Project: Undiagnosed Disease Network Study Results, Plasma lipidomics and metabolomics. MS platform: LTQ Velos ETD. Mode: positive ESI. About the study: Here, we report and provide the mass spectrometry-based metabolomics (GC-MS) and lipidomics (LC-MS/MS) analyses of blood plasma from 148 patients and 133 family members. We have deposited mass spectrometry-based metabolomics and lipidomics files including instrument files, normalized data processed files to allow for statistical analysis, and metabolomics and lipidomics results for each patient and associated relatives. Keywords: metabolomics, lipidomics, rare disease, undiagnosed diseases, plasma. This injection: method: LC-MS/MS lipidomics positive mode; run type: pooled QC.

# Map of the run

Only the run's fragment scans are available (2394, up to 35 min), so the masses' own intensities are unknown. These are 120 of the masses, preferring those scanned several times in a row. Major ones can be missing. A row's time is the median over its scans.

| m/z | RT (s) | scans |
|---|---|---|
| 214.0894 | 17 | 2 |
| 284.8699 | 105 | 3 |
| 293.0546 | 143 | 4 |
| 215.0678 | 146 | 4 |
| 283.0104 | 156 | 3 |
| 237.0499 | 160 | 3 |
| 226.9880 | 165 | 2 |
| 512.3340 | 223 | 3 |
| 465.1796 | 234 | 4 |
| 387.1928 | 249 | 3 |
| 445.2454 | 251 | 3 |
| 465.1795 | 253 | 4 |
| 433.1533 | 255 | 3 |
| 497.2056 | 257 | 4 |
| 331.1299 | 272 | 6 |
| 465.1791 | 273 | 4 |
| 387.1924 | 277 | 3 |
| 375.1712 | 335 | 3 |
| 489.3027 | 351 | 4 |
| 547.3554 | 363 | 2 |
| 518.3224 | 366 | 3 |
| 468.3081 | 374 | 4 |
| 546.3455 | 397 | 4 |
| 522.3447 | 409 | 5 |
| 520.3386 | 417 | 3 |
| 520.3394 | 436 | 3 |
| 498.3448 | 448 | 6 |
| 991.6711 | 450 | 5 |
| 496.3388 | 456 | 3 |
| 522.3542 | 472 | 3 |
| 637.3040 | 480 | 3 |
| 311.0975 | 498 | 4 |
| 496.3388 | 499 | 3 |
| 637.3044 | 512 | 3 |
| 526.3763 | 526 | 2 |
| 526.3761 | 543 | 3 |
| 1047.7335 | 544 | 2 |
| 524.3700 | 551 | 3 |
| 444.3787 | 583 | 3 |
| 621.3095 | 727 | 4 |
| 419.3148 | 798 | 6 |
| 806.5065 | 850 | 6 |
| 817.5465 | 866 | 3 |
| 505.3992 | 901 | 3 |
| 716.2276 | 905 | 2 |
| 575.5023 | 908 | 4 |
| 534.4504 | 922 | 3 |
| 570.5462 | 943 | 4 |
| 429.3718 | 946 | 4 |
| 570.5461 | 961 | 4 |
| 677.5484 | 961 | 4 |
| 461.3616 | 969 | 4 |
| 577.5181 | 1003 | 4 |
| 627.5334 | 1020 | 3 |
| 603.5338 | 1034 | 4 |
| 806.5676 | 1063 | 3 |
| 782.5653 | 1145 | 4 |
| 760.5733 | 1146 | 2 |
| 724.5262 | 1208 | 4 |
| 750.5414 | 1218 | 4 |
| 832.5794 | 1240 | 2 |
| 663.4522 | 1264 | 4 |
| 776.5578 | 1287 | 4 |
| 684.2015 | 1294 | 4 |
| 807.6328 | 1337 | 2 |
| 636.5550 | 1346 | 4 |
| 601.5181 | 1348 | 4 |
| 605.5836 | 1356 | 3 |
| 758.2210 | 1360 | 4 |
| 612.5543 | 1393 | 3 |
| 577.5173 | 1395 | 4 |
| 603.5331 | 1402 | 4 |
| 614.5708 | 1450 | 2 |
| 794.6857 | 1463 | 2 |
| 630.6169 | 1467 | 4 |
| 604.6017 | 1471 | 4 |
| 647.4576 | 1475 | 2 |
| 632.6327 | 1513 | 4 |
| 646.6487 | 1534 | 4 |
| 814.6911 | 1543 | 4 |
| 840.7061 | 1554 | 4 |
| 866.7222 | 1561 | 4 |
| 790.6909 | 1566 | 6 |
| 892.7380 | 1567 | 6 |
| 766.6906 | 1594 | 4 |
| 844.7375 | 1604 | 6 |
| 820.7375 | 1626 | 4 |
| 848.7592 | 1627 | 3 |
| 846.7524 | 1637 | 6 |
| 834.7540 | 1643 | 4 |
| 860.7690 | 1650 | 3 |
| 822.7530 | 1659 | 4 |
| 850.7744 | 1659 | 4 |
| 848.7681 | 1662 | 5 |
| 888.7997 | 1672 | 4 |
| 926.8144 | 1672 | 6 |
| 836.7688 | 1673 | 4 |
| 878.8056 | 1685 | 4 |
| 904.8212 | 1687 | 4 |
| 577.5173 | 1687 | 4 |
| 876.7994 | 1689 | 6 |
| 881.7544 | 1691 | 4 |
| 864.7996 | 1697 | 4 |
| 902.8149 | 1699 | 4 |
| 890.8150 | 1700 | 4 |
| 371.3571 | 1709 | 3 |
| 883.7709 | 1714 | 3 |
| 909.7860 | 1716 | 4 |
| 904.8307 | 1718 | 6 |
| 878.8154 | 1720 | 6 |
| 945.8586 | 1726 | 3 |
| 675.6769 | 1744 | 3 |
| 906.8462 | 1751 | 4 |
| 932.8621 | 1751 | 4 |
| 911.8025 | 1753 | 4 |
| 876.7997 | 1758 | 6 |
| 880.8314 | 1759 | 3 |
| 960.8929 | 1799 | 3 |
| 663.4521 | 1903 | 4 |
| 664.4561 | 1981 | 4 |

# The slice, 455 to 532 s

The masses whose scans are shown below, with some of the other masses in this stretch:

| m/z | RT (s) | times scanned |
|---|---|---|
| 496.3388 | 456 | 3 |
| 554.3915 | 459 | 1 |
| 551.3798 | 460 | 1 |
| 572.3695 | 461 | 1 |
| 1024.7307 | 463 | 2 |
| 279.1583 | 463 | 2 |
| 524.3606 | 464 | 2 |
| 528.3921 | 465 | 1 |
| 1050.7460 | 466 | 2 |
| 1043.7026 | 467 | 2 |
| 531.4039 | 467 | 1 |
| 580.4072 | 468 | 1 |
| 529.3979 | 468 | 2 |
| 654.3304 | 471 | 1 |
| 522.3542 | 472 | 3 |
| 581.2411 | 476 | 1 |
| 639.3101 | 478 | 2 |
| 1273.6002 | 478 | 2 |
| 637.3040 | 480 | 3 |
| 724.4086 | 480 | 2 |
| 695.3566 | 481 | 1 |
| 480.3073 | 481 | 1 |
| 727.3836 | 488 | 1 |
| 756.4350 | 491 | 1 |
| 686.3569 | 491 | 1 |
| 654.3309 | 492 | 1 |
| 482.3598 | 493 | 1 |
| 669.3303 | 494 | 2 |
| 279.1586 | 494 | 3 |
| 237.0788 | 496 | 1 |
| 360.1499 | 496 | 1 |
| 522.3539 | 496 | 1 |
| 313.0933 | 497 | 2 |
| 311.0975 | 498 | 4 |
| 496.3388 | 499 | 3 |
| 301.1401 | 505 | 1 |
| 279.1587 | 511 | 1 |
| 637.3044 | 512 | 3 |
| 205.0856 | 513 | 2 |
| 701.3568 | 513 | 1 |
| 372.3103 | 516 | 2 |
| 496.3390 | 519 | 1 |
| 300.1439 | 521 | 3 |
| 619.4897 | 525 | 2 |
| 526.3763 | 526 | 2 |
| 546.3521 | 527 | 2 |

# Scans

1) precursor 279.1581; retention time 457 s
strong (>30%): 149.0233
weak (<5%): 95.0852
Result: C16H23O4+; most likely C16H22O4 as [M+H]+. No structure assigned. Class: Benzene and substituted derivatives.

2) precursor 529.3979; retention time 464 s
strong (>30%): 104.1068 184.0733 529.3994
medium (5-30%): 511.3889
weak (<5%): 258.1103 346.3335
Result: Ranked ion formulas (unconfirmed): C32H53N2O4+ 0.78. The first would be C32H52N2O4 as [M+H]+. Neutral losses: H2O to 511.3889. By mass alone: 104.1068 C5H14NO+.

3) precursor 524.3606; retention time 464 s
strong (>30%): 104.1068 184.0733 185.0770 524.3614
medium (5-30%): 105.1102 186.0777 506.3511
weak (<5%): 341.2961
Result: The ion is C26H53NO7P+. Class: Glycerophospholipids. What was isolated is the M+2 isotope of that ion.

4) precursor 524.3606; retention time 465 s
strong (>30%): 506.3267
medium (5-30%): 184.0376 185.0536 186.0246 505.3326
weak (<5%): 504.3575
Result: Ion formula probably C26H53NO7P+. What was isolated is the M+2 isotope of that ion.

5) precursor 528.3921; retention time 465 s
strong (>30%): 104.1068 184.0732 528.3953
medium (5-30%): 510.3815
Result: Neutral losses: H2O to 510.3815. By mass alone: 104.1068 C5H14NO+.

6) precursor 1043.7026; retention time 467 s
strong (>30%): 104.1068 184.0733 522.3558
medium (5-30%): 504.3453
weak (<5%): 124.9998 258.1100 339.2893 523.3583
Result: The ion is C52H105N2O14P2+. Class: Glycerophospholipids.

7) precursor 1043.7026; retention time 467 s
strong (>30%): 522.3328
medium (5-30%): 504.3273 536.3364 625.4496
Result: The ion is C52H105N2O14P2+. A better scan would help confirm this. Much of the strong signal is not assigned to this ion.

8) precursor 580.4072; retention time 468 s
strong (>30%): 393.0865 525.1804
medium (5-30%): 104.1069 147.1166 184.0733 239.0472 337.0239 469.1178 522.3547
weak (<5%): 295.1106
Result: Ion formula probably C28H59N3O7P+. A better scan would help confirm this. Much of the strong signal is not assigned to this ion.

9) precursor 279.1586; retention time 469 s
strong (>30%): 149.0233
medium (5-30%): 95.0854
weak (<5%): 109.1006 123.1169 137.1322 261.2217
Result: Tentatively Dibutyl phthalate, CCCCOC(=O)c1ccccc1C(=O)OCCCC or a related isomer (C16H22O4, [M+H]+). Class: Benzene and substituted derivatives.

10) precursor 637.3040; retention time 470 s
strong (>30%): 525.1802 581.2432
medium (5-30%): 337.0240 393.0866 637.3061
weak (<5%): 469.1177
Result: Ion formula probably C33H51O8P2+. This ion alone may not settle the call.

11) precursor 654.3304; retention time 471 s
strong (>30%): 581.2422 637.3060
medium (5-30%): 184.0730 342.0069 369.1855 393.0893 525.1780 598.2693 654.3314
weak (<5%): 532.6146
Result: Ion formula probably C33H54NO8P2+.
Possible structures for C33H50O8P2 [M+NH4]+ (probability):
- CC(C)(C)c1ccc(OP2(=O)OCC3(CO2)COP(=O)(Oc2ccc(C(C)(C)C)cc2C(C)(C)C)OC3)c(C(C)(C)C)c1, p=33%
- other, p=67%

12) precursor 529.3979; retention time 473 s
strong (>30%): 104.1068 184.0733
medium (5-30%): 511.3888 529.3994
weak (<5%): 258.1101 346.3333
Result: Ranked ion formulas (unconfirmed): C32H53N2O4+ 0.75. The first would be C32H52N2O4 as [M+H]+. Neutral losses: H2O to 511.3888. By mass alone: 104.1068 C5H14NO+.

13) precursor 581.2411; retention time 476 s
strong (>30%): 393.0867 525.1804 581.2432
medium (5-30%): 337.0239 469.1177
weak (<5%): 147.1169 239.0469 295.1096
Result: Ranked ion formulas (unconfirmed): C29H43O8P2+ 0.25; C23H42NaO15+ 0.16. Neutral losses: C4H8 to 525.1804. By mass alone: 147.1169 C11H15+.

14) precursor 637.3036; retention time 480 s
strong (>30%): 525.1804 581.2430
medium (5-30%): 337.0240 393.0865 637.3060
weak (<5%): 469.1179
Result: Ion formula probably C33H51O8P2+. This ion alone may not settle the call.

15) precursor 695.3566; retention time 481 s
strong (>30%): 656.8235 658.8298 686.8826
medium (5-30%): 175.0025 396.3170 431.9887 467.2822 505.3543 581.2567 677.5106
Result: Ion formula probably C35H57N2O8P2+. This ion alone may not settle the call. Much of the strong signal is not assigned to this ion.

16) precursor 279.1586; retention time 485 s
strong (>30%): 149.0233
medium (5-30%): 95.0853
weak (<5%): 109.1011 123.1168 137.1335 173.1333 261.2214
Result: Tentatively Dibutyl phthalate, CCCCOC(=O)c1ccccc1C(=O)OCCCC or a related isomer (C16H22O4, [M+H]+). Class: Benzene and substituted derivatives.

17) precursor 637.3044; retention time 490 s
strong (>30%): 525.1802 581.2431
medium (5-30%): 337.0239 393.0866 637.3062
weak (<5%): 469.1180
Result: Ion formula probably C33H51O8P2+. This ion alone may not settle the call.

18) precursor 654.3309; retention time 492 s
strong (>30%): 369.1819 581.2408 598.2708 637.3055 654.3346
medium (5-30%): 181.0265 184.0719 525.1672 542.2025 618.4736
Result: Ion formula probably C33H54NO8P2+. A better scan would help confirm this.

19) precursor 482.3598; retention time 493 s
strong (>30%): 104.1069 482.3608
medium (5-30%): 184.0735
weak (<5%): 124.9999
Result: Probably LPC O-16:0, C24H52NO6P, as [M+H]+.

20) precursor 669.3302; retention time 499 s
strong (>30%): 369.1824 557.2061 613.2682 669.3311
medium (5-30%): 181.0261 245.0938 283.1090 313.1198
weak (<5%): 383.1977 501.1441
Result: Ranked ion formulas (unconfirmed): C34H55O9P2+ 0.30. Neutral losses: C4H8 to 613.2682.

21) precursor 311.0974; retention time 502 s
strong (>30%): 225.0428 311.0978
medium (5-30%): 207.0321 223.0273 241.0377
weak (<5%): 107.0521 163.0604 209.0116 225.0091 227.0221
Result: Reads as siloxane background ion.

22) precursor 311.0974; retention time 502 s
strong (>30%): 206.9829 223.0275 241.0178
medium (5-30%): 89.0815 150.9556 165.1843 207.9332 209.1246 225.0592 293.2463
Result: Reads as siloxane background ion. A better scan would help confirm this.

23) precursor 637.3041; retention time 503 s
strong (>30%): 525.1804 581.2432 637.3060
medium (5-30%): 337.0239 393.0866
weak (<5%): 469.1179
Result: Ranked ion formulas (unconfirmed): C29H49O15+ 0.52; C33H51O8P2+ 0.34. The first would be C29H48O15 as [M+H]+. Neutral losses: C4H8 to 581.2432.

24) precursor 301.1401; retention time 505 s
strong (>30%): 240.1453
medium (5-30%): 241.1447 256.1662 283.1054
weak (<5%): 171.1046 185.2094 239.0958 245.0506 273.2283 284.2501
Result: Ion formula probably C16H22NaO4+. A better scan would help confirm this.

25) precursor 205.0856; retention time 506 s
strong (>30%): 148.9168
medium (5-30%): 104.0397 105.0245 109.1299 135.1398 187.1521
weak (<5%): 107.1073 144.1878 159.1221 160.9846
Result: Ion formula probably C12H13O3+. A better scan would help confirm this. Much of the strong signal is not assigned to this ion.

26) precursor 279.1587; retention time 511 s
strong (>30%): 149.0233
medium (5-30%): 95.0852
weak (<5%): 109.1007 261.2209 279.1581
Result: Tentatively Dibutyl phthalate, CCCCOC(=O)c1ccccc1C(=O)OCCCC or a related isomer (C16H22O4, [M+H]+).

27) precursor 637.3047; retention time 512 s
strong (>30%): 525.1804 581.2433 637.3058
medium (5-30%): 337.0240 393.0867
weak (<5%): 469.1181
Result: Ranked ion formulas (unconfirmed): C29H49O15+ 0.85. The first would be C29H48O15 as [M+H]+. Neutral losses: C4H8 to 581.2433.

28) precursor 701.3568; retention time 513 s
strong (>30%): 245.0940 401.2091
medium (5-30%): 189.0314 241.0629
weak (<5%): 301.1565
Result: Ion formula probably C35H59O10P2+.

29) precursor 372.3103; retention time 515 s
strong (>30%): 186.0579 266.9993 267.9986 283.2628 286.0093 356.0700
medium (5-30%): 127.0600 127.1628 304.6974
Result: Ion formula probably C21H42NO4+. A better scan would help confirm this.

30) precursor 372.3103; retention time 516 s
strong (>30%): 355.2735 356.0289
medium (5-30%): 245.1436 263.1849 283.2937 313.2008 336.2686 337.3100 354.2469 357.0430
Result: Ion formula probably C21H42NO4+. Much of the strong signal is not assigned to this ion.

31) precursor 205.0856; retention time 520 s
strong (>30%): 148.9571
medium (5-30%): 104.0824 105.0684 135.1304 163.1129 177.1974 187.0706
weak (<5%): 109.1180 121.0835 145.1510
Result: Ion formula probably C12H13O3+. A better scan would help confirm this. Much of the strong signal is not assigned to this ion.

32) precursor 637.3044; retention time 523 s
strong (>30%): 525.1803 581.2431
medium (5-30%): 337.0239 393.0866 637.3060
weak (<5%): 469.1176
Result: Ranked ion formulas (unconfirmed): C29H49O15+ 0.74. The first would be C29H48O15 as [M+H]+. Neutral losses: C4H8 to 581.2431.

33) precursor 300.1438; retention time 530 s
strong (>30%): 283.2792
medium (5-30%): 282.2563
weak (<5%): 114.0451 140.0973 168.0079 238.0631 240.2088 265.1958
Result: Ion formula probably C15H18N5O2+. A better scan would help confirm this. Much of the strong signal is not assigned to this ion.

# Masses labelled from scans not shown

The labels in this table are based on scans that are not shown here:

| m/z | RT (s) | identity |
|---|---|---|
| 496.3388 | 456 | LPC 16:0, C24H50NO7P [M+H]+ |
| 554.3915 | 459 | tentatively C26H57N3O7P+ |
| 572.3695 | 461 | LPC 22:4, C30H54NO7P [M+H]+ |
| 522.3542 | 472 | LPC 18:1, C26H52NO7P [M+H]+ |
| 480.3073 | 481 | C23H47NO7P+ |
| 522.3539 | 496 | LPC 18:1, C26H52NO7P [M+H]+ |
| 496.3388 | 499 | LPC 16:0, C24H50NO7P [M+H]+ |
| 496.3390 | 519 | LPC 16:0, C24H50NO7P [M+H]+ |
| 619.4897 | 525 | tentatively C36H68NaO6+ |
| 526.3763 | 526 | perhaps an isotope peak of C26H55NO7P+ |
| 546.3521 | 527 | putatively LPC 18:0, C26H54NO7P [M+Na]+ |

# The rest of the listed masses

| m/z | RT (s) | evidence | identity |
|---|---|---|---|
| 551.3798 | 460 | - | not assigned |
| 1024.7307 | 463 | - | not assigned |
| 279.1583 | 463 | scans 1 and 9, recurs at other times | tentatively Dibutyl phthalate or an isomer, C16H22O4 [M+H]+, usually a lab contaminant (perhaps background, or a peak's tail) |
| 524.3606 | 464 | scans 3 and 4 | perhaps an isotope peak of C26H53NO7P+ |
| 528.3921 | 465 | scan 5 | not assigned |
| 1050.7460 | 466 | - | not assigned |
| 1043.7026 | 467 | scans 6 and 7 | C52H105N2O14P2+ |
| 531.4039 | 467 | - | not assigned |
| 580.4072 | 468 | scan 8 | tentatively C28H59N3O7P+ (the spectrum may be mixed) |
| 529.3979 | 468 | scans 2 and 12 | not assigned |
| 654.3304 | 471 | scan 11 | tentatively C33H54NO8P2+ |
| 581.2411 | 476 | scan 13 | not assigned |
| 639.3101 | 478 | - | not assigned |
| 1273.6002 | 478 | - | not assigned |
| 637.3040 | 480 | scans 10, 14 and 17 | tentatively C33H51O8P2+ |
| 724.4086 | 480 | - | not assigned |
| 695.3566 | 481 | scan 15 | tentatively C35H57N2O8P2+ (the spectrum may be mixed) |
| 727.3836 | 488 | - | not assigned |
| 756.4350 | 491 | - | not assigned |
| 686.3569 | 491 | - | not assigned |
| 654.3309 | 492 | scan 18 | tentatively C33H54NO8P2+ |
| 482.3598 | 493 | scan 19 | likely LPC O-16:0, C24H52NO6P [M+H]+ |
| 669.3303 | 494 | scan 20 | not assigned |
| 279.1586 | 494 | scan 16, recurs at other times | tentatively Dibutyl phthalate or an isomer, C16H22O4 [M+H]+, usually a lab contaminant (perhaps background, or a peak's tail) |
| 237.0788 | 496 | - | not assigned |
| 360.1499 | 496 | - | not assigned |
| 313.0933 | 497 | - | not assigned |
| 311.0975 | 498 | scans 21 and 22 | probably a siloxane background ion |
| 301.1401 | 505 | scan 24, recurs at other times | tentatively C16H22NaO4+ (perhaps background, or a peak's tail) |
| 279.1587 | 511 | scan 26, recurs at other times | tentatively Dibutyl phthalate or an isomer, C16H22O4 [M+H]+, usually a lab contaminant (perhaps background, or a peak's tail) |
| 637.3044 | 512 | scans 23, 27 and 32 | not assigned |
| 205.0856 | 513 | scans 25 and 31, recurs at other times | tentatively C12H13O3+ (the spectrum may be mixed) (perhaps background, or a peak's tail) |
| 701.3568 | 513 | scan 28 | tentatively C35H59O10P2+ |
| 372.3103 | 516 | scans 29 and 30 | tentatively C21H42NO4+ |
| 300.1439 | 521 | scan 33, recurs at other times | tentatively C15H18N5O2+ (the spectrum may be mixed) (perhaps background, or a peak's tail) |